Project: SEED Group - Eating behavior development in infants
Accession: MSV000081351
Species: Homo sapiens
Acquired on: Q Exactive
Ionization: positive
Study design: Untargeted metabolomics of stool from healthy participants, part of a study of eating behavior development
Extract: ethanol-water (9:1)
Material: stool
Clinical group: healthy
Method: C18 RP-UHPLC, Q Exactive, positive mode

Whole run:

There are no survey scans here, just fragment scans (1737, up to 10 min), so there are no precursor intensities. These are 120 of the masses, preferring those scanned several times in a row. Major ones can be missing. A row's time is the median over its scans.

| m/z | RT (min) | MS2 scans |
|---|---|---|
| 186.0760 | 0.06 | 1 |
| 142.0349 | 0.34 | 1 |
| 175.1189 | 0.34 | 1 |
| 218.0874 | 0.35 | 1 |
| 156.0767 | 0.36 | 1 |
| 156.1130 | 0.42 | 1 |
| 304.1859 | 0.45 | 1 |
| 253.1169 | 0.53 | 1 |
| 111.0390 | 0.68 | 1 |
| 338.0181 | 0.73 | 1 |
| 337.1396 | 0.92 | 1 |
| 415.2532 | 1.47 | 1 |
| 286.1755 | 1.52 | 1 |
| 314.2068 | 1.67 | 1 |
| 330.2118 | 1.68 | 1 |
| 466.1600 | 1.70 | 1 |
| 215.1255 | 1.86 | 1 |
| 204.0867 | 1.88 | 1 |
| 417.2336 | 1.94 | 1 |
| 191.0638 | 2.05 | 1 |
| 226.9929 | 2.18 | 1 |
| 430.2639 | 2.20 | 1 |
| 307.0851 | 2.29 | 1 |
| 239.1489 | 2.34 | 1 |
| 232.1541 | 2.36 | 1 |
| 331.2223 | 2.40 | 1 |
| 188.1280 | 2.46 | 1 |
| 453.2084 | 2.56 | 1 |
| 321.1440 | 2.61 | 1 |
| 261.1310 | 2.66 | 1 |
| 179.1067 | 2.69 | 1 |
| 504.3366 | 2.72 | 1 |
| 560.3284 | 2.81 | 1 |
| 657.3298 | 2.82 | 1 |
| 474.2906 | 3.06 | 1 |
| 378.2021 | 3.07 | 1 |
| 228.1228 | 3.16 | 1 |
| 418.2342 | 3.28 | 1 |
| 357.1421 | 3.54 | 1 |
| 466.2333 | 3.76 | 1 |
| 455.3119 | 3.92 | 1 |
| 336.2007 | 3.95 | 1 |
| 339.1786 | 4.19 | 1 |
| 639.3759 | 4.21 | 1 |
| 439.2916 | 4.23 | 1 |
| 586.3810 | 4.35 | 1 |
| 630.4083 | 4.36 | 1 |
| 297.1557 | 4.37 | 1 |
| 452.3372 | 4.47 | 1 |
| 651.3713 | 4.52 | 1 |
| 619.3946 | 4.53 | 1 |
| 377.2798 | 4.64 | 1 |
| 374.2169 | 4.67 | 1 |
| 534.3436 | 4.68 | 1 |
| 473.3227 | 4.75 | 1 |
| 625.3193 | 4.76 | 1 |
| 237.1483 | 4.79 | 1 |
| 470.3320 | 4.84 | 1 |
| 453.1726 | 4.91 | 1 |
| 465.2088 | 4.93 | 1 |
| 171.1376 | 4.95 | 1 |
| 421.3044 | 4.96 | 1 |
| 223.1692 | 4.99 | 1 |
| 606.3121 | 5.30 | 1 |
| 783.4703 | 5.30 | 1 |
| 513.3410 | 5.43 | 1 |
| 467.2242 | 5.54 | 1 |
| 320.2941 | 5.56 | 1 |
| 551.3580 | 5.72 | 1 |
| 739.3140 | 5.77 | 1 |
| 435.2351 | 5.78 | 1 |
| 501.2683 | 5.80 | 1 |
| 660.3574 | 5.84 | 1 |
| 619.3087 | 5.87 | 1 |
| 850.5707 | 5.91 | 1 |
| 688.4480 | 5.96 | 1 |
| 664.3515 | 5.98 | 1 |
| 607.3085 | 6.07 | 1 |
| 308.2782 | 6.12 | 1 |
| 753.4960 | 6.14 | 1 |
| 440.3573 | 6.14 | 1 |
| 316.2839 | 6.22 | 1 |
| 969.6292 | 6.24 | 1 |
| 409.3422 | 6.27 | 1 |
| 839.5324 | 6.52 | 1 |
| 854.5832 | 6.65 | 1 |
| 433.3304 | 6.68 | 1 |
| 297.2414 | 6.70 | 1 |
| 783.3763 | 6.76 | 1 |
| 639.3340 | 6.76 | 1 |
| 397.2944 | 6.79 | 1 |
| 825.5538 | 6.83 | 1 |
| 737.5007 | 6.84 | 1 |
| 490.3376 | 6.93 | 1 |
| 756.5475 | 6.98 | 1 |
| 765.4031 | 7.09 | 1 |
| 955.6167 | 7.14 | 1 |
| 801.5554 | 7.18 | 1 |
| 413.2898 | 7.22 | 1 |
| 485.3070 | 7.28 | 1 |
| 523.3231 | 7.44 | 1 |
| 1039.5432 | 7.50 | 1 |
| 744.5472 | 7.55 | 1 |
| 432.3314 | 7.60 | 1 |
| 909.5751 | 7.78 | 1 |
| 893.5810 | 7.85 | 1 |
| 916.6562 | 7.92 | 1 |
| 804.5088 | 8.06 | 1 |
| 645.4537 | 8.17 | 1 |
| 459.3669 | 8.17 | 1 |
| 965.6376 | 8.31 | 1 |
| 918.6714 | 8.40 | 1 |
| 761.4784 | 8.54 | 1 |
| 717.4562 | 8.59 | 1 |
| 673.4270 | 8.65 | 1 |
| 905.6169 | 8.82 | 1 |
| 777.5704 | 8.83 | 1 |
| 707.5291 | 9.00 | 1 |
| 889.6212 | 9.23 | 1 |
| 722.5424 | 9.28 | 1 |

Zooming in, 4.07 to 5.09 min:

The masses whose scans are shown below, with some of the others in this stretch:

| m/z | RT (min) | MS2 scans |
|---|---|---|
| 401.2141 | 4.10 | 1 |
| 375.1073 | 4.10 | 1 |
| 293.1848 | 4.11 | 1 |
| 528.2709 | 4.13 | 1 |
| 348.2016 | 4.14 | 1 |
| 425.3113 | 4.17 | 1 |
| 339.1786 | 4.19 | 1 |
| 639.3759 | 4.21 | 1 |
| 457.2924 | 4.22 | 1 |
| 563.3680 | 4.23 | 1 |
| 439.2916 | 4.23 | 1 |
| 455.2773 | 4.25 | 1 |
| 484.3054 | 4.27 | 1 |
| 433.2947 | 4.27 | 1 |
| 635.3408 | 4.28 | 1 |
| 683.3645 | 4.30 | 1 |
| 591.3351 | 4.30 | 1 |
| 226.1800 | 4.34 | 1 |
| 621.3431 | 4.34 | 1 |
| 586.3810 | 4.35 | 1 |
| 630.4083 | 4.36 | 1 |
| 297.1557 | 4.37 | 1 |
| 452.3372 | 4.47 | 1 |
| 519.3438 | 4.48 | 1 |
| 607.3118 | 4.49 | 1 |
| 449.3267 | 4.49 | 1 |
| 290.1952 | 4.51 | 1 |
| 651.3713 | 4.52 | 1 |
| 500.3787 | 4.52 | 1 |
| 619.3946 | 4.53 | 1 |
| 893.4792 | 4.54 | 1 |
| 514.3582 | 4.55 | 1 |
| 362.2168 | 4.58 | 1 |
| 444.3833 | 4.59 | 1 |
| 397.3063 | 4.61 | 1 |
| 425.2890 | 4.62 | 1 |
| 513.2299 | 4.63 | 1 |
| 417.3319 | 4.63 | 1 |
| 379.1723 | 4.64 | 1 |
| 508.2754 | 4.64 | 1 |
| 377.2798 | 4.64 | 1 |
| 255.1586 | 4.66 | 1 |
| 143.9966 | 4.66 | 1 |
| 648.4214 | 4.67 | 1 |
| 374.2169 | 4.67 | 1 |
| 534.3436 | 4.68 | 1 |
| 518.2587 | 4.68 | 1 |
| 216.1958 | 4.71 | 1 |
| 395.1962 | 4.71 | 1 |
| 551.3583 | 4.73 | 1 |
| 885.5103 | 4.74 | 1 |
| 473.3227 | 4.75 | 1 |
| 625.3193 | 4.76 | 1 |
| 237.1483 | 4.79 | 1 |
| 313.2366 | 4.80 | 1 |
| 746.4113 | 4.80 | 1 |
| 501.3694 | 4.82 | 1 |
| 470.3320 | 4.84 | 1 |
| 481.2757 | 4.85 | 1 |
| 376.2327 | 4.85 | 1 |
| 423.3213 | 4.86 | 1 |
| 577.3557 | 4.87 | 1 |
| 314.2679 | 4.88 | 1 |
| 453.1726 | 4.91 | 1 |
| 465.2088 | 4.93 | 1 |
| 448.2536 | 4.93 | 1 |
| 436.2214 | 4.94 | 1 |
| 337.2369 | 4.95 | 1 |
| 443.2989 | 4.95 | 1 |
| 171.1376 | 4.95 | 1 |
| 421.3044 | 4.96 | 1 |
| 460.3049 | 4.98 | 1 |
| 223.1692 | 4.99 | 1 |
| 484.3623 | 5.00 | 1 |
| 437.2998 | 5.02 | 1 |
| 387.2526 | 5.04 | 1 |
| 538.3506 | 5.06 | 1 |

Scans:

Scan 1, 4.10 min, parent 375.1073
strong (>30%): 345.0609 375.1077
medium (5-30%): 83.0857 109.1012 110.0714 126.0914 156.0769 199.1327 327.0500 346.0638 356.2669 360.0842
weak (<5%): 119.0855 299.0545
Ion C19H19O8+, likely [M+H]+ of C19H18O8; structure open.
Peak formulas, by exact mass: 83.0857: C6H11+ | 109.1012: C8H13+ | 119.0855: C9H11+ | 299.0545: C16H11O6+ | 327.0500: C17H11O7+ | 345.0609: C17H13O8+ | 360.0842: C18H16O8+• | 375.1077: C19H19O8+ precursor

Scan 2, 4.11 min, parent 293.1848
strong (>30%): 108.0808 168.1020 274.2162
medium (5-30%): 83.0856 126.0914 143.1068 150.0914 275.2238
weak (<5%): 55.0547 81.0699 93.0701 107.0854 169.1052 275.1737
Small ions: 150.0914 C9H12NO+, 143.1068 C8H15O2+, 126.0914 C7H12NO+, 108.0808 C7H10N+, 83.0856 C6H11+. Formula: undetermined. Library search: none.

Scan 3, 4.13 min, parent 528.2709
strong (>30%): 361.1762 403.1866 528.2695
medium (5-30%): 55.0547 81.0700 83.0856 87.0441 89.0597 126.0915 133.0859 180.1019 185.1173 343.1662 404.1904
Small ions: 126.0915 C7H12NO+, 89.0597 C4H9O2+, 87.0441 C4H7O2+, 83.0856 C6H11+, 81.0700 C6H9+, 55.0547 C4H7+. Commonly read as 89.0597 (polyethylene glycol unit), though other structures fit. Tentative formulas, best first: C28H38N3O7+ 0.08. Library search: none.

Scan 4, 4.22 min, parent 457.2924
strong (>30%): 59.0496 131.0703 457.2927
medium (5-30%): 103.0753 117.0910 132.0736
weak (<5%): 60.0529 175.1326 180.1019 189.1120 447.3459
Ion formula C26H42NaO5+; adduct and structure open. Another ion of the same compound would help confirm this.
Peak formulas, by exact mass: 59.0496: C3H7O+ | 103.0753: C5H11O2+ | 117.0910: C6H13O2+ | 131.0703: C6H11O3+ | 457.2927: C26H42NaO5+ precursor

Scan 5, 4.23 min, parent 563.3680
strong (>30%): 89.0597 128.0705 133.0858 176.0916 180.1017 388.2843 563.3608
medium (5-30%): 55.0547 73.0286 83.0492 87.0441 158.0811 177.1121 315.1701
Tentative composition C31H51N2O7+. A better scan would help confirm this.
Peak formulas, by exact mass: 55.0547: C4H7+ | 73.0286: C3H5O2+ | 83.0492: C5H7O+ | 87.0441: C4H7O2+ | 128.0705: C6H10NO2+ | 158.0811: C7H12NO3+ | 176.0916: C7H14NO4+ | 180.1017: C10H14NO2+ | 315.1701: C18H23N2O3+ | 388.2843: C24H38NO3+

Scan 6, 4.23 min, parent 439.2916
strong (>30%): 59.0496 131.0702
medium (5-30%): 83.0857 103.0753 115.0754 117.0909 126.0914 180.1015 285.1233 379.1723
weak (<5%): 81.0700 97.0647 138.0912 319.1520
Ion C21H43O9+, likely [M+H]+ of C21H42O9; structure open. Likely class: Organooxygen compounds.
Structure candidates for C21H42O9 [M+H]+, most likely first: CC(O)COC(C)COC(C)COC(C)COC(C)COC(C)COC(C)C(=O)O (in silico): 17% | CC(O)COC(C)COC(C)COC(C)COC(C)COC(C)COCCC(=O)O: 8% | something else: 75%
Peak formulas, by exact mass: 59.0496: C3H7O+ | 81.0700: C6H9+ | 83.0857: C6H11+ | 97.0647: C6H9O+ | 103.0753: C5H11O2+ | 115.0754: C6H11O2+ | 117.0909: C6H13O2+ | 131.0702: C6H11O3+

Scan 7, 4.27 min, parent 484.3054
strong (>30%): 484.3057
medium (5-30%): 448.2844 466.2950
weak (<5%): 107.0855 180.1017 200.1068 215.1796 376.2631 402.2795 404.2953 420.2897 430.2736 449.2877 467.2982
Ion formula C29H42NO5+; adduct and structure open.
Peak formulas, by exact mass: 180.1017: C10H14NO2+ | 376.2631: C26H34NO+ | 402.2795: C28H36NO+ | 430.2736: C29H36NO2+ | 448.2844: C29H38NO3+ | 466.2950: C29H40NO4+ | 484.3057: C29H42NO5+ precursor

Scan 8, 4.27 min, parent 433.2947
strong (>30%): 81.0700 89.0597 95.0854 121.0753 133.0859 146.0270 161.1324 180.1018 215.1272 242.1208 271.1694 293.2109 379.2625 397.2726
Ion formula C26H41O5+; adduct and structure open. A better scan would help confirm this.
Peak formulas, by exact mass: 81.0700: C6H9+ | 95.0854: C7H11+ | 161.1324: C12H17+ | 215.1272: C11H19O4+ | 271.1694: C18H23O2+ | 293.2109: C18H29O3+ | 379.2625: C26H35O2+ | 397.2726: C26H37O3+

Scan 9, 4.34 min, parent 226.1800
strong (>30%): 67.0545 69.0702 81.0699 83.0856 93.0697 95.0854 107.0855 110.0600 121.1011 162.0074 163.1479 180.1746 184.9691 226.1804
Ion formula C13H24NO2+; adduct and structure open.
Peak formulas, by exact mass: 67.0545: C5H7+ | 69.0702: C5H9+ | 81.0699: C6H9+ | 83.0856: C6H11+ | 93.0697: C7H9+ | 95.0854: C7H11+ | 107.0855: C8H11+ | 110.0600: C6H8NO+ | 121.1011: C9H13+ | 163.1479: C12H19+ | 180.1746: C12H22N+ | 226.1804: C13H24NO2+ precursor

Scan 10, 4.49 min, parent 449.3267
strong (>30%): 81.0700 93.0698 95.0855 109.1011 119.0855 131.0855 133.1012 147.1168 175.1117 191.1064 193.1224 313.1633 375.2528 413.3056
Ion formula C27H45O5+; adduct and structure open. Likely class: Steroids and steroid derivatives.
Peak formulas, by exact mass: 81.0700: C6H9+ | 93.0698: C7H9+ | 95.0855: C7H11+ | 109.1011: C8H13+ | 119.0855: C9H11+ | 131.0855: C10H11+ | 147.1168: C11H15+ | 175.1117: C12H15O+ | 191.1064: C12H15O2+ | 193.1224: C12H17O2+ | 375.2528: C23H35O4+ | 413.3056: C27H41O3+

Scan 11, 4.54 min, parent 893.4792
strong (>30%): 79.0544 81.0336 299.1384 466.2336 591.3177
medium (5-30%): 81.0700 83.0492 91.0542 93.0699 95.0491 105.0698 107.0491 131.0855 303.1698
Small ions: 131.0855 C10H11+, 107.0491 C7H7O+, 105.0698 C8H9+, 95.0491 C6H7O+, 93.0699 C7H9+, 91.0542 C7H7+, 83.0492 C5H7O+, 81.0700 C6H9+, 81.0336 C5H5O+, 79.0544 C6H7+. Commonly read as 91.0542 (benzyl or tropylium), though other structures fit. Formula: undetermined. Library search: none.

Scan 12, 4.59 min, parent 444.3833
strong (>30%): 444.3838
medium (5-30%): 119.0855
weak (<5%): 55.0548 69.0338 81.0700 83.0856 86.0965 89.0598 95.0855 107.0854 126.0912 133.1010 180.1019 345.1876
Tentative composition C29H50NO2+.
Peak formulas, by exact mass: 55.0548: C4H7+ | 69.0338: C4H5O+ | 81.0700: C6H9+ | 83.0856: C6H11+ | 86.0965: C5H12N+ | 95.0855: C7H11+ | 107.0854: C8H11+ | 119.0855: C9H11+ | 126.0912: C7H12NO+ | 180.1019: C10H14NO2+ | 444.3838: C29H50NO2+ precursor

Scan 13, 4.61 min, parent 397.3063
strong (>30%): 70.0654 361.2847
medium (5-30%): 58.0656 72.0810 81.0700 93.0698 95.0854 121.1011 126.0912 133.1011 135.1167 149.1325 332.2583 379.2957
Ion C22H41N2O4+, likely [M+H]+ of C22H40N2O4; structure open.
Peak formulas, by exact mass: 58.0656: C3H8N+ | 70.0654: C4H8N+ | 72.0810: C4H10N+ | 81.0700: C6H9+ | 93.0698: C7H9+ | 95.0854: C7H11+ | 121.1011: C9H13+ | 126.0912: C7H12NO+ | 135.1167: C10H15+ | 149.1325: C11H17+ | 332.2583: C21H34NO2+ | 361.2847: C22H37N2O2+ | 379.2957: C22H39N2O3+

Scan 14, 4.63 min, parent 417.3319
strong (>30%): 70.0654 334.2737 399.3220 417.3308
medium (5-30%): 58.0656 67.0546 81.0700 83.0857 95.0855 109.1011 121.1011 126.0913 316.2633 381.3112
Tentative composition C22H45N2O5+. Another ion of the same compound would help confirm this.
Peak formulas, by exact mass: 58.0656: C3H8N+ | 67.0546: C5H7+ | 70.0654: C4H8N+ | 81.0700: C6H9+ | 83.0857: C6H11+ | 95.0855: C7H11+ | 109.1011: C8H13+ | 121.1011: C9H13+ | 126.0913: C7H12NO+ | 316.2633: C21H34NO+ | 334.2737: C21H36NO2+ | 381.3112: C22H41N2O3+ | 399.3220: C22H43N2O4+ | 417.3308: C22H45N2O5+ precursor

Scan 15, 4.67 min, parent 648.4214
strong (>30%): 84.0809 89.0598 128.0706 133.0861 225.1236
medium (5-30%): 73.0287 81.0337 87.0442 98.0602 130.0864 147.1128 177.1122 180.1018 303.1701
Small ions: 147.1128 C6H15N2O2+, 130.0864 C6H12NO2+, 128.0706 C6H10NO2+, 98.0602 C5H8NO+, 89.0598 C4H9O2+, 87.0442 C4H7O2+, 84.0809 C5H10N+, 81.0337 C5H5O+, 73.0287 C3H5O2+. Commonly read as 89.0598 (polyethylene glycol unit), 84.0809 (lysine or pipecolate immonium), though other structures fit. Tentative formulas, best first: C35H58N3O8+ 0.47. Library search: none.

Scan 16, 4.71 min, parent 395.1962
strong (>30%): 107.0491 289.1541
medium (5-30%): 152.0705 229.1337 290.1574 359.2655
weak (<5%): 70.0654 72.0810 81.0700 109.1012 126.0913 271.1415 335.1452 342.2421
Ion C23H27N2O4+, likely [M+H]+ of C23H26N2O4; structure open.
Peak formulas, by exact mass: 72.0810: C4H10N+ | 107.0491: C7H7O+ | 152.0705: C8H10NO2+ | 229.1337: C14H17N2O+ | 289.1541: C16H21N2O3+

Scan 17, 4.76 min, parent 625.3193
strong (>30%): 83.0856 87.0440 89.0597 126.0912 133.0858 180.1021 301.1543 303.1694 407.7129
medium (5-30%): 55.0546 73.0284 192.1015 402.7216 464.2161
Small ions: 126.0912 C7H12NO+, 89.0597 C4H9O2+, 87.0440 C4H7O2+, 83.0856 C6H11+, 73.0284 C3H5O2+, 55.0546 C4H7+. Commonly read as 89.0597 (polyethylene glycol unit), though other structures fit. Formula: undetermined. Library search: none.

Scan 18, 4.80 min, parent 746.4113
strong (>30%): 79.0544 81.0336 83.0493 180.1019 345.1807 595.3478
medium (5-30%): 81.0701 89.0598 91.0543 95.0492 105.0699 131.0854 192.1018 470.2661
Tentative composition C40H60NO12+.
Peak formulas, by exact mass: 79.0544: C6H7+ | 81.0336: C5H5O+ | 81.0701: C6H9+ | 83.0493: C5H7O+ | 89.0598: C4H9O2+ | 91.0543: C7H7+ | 95.0492: C6H7O+ | 105.0699: C8H9+ | 131.0854: C10H11+ | 180.1019: C10H14NO2+ | 192.1018: C11H14NO2+ | 470.2661: C28H38O6+• | 595.3478: C32H51O10+

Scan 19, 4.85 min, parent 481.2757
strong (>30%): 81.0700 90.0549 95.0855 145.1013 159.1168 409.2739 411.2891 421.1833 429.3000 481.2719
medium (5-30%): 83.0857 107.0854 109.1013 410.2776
Small ions: 159.1168 C12H15+, 145.1013 C11H13+, 109.1013 C8H13+, 107.0854 C8H11+, 95.0855 C7H11+, 90.0549 C3H8NO2+, 83.0857 C6H11+, 81.0700 C6H9+. Formula: undetermined. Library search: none.

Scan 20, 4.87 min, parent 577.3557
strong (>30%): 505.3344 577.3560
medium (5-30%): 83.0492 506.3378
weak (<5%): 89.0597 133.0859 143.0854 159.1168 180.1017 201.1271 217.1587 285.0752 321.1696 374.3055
Ion C27H54NaO11+, likely [M+Na]+ of C27H54O11; structure open. Another ion of the same compound would help confirm this.
Peak formulas, by exact mass: 83.0492: C5H7O+ | 89.0597: C4H9O2+ | 201.1271: C14H17O+ | 505.3344: C24H50NaO9+ | 577.3560: C27H54NaO11+ precursor

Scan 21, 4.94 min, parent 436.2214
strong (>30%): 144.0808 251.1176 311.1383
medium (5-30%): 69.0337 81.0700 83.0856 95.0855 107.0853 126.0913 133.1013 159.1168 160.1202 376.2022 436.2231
Small ions: 159.1168 C12H15+, 144.0808 C10H10N+, 126.0913 C7H12NO+, 107.0853 C8H11+, 95.0855 C7H11+, 83.0856 C6H11+, 81.0700 C6H9+, 69.0337 C4H5O+. Formula: undetermined. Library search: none.

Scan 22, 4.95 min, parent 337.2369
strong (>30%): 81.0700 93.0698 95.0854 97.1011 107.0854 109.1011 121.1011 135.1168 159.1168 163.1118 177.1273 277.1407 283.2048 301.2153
Precursor ion composition C20H33O4+; no structure assigned.
Peak formulas, by exact mass: 81.0700: C6H9+ | 93.0698: C7H9+ | 95.0854: C7H11+ | 97.1011: C7H13+ | 107.0854: C8H11+ | 109.1011: C8H13+ | 121.1011: C9H13+ | 135.1168: C10H15+ | 159.1168: C12H15+ | 163.1118: C11H15O+ | 177.1273: C12H17O+ | 283.2048: C20H27O+ | 301.2153: C20H29O2+

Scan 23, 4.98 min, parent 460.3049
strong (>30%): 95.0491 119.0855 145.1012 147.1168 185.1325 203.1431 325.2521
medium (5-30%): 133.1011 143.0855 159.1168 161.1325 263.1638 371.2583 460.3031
Ion formula C27H42NO5+; adduct and structure open.
Peak formulas, by exact mass: 95.0491: C6H7O+ | 119.0855: C9H11+ | 143.0855: C11H11+ | 145.1012: C11H13+ | 147.1168: C11H15+ | 159.1168: C12H15+ | 161.1325: C12H17+ | 185.1325: C14H17+ | 203.1431: C14H19O+ | 263.1638: C16H23O3+ | 325.2521: C23H33O+ | 371.2583: C24H35O3+ | 460.3031: C27H42NO5+ precursor

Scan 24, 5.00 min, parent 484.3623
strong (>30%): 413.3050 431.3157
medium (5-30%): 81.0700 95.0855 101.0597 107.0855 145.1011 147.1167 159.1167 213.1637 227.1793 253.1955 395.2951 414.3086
Level 3: related to the [M+NH4]+ ion of trihydroxycholestanoic acid, CC(CCCC(C)C1CCC2C3C(O)CC4CC(O)CCC4(C)C3CC(O)C12C)C(=O)O, with +O (+15.9949 Da). (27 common, 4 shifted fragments) Formula C27H46O6, [M+NH4]+. Reads as an extra oxygen (hydroxylated or oxidized form). The link is tentative.
Peak formulas, by exact mass: 81.0700: C6H9+ | 95.0855: C7H11+ | 107.0855: C8H11+ | 145.1011: C11H13+ | 147.1167: C11H15+ | 159.1167: C12H15+ | 213.1637: C16H21+ | 227.1793: C17H23+ | 253.1955: C19H25+ | 395.2951: C27H39O2+ | 413.3050: C27H41O3+ | 431.3157: C27H43O4+

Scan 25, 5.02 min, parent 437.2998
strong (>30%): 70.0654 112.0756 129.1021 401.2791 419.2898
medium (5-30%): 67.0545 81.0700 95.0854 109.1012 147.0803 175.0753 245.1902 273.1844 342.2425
Tentative composition C24H41N2O5+.
Peak formulas, by exact mass: 67.0545: C5H7+ | 70.0654: C4H8N+ | 81.0700: C6H9+ | 95.0854: C7H11+ | 109.1012: C8H13+ | 112.0756: C6H10NO+ | 129.1021: C6H13N2O+ | 147.0803: C10H11O+ | 175.0753: C11H11O2+ | 245.1902: C17H25O+ | 273.1844: C18H25O2+ | 342.2425: C22H32NO2+ | 401.2791: C24H37N2O3+ | 419.2898: C24H39N2O4+

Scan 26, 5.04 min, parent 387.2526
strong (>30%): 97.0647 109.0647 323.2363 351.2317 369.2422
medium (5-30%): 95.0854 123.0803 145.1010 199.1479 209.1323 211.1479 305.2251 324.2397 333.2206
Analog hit: Prorenoate | CC12CCC(=O)C=C1C1CC1C1C2CCC2(C)C1CCC2(O)CCC(=O)O | [M+H]+ | delta +14.0157 | +CH2. 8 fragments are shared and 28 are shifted. Formula C24H34O4, [M+H]+. The link is tentative.
Peak formulas, by exact mass: 95.0854: C7H11+ | 97.0647: C6H9O+ | 109.0647: C7H9O+ | 123.0803: C8H11O+ | 145.1010: C11H13+ | 199.1479: C15H19+ | 209.1323: C16H17+ | 333.2206: C24H29O+ | 351.2317: C24H31O2+ | 369.2422: C24H33O3+

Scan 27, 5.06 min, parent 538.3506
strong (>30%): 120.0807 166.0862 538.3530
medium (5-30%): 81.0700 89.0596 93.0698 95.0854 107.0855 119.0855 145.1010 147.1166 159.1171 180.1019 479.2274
Formula only (level 4): ion C33H48NO5+; adduct uncertain.
Peak formulas, by exact mass: 81.0700: C6H9+ | 93.0698: C7H9+ | 95.0854: C7H11+ | 107.0855: C8H11+ | 119.0855: C9H11+ | 120.0807: C8H10N+ | 145.1010: C11H13+ | 147.1166: C11H15+ | 159.1171: C12H15+ | 166.0862: C9H12NO2+ | 180.1019: C10H14NO2+ | 538.3530: C33H48NO5+ precursor

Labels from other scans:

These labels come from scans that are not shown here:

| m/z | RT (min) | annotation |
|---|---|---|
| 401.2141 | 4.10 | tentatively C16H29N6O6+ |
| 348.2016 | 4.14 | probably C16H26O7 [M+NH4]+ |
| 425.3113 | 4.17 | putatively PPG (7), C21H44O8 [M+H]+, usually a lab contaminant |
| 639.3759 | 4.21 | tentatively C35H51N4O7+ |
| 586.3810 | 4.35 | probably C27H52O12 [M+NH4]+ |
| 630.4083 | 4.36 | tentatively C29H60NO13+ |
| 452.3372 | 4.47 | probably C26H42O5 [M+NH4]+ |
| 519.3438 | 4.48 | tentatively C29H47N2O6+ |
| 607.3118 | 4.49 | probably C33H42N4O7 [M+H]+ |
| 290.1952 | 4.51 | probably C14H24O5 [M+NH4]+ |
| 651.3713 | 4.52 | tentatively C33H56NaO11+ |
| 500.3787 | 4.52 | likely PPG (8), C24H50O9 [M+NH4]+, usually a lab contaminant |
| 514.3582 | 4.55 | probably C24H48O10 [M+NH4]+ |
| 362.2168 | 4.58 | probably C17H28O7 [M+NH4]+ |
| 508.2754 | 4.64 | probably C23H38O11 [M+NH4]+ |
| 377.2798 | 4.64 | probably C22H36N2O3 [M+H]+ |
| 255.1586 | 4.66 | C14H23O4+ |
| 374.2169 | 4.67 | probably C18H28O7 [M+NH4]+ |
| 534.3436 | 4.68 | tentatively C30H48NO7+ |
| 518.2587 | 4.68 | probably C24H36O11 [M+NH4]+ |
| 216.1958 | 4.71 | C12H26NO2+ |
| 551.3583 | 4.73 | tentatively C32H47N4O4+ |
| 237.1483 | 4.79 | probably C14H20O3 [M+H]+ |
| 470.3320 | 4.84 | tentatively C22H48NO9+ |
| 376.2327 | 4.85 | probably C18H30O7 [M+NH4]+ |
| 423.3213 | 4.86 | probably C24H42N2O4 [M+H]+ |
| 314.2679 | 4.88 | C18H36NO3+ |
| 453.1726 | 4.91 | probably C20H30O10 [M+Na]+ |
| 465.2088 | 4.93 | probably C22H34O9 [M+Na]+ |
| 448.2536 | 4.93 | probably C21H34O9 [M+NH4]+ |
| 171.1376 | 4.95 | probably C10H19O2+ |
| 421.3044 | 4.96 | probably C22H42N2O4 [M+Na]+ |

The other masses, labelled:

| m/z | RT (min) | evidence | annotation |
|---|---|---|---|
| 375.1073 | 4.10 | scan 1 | probably C19H18O8 [M+H]+ |
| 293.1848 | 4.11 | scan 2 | unassigned |
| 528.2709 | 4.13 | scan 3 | unassigned |
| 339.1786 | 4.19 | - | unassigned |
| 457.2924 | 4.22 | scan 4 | probably C26H42NaO5+ |
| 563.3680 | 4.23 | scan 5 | tentatively C31H51N2O7+ |
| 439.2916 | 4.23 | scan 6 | probably C21H42O9 [M+H]+ |
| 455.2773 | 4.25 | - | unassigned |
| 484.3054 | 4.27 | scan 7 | C29H42NO5+ |
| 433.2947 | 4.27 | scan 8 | probably C26H41O5+ |
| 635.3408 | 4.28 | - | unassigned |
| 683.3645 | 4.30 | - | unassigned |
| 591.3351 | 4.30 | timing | probably [M+Na]+ of the molecule that gives 586.3810 (C27H52O12) |
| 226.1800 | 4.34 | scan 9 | C13H24NO2+ |
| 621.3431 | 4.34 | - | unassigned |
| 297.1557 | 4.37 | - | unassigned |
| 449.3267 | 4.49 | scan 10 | C27H45O5+ |
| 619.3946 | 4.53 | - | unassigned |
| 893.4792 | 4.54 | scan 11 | unassigned |
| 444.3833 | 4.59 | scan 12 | tentatively C29H50NO2+ |
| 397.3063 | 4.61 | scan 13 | probably C22H40N2O4 [M+H]+ |
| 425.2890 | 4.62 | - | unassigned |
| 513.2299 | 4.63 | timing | probably [M+Na]+ of the molecule that gives 508.2754 (C23H38O11) |
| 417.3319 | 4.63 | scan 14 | tentatively C22H45N2O5+ |
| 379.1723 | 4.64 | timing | probably [M+Na]+ of the molecule that gives 374.2169 (C18H28O7) |
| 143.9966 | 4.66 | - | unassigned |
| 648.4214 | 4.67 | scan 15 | unassigned |
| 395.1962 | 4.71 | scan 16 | probably C23H26N2O4 [M+H]+ |
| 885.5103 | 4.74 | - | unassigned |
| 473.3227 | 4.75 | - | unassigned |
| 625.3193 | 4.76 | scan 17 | unassigned |
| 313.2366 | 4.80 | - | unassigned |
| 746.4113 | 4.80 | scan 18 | tentatively C40H60NO12+ |
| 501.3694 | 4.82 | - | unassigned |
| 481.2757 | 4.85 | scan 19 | unassigned |
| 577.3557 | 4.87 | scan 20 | probably C27H54O11 [M+Na]+ |
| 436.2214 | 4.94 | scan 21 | unassigned |
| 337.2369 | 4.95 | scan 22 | C20H33O4+ |
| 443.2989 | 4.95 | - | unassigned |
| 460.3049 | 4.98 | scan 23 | C27H42NO5+ |
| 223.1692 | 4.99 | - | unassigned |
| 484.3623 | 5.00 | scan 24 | probably C27H46O6 [M+NH4]+ |
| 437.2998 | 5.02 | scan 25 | tentatively C24H41N2O5+ |
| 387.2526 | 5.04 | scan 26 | probably C24H34O4 [M+H]+ |
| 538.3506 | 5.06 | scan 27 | C33H48NO5+ |

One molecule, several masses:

- At 4.35 min, 2 masses probably come from one molecule, C27H52O12: 586.3810 [M+NH4]+ and 591.3351 [M+Na]+.
- At 4.64 min, 2 masses probably come from one molecule, C23H38O11: 508.2754 [M+NH4]+ and 513.2299 [M+Na]+.
- At 4.67 min, 2 masses probably come from one molecule, C18H28O7: 374.2169 [M+NH4]+ and 379.1723 [M+Na]+.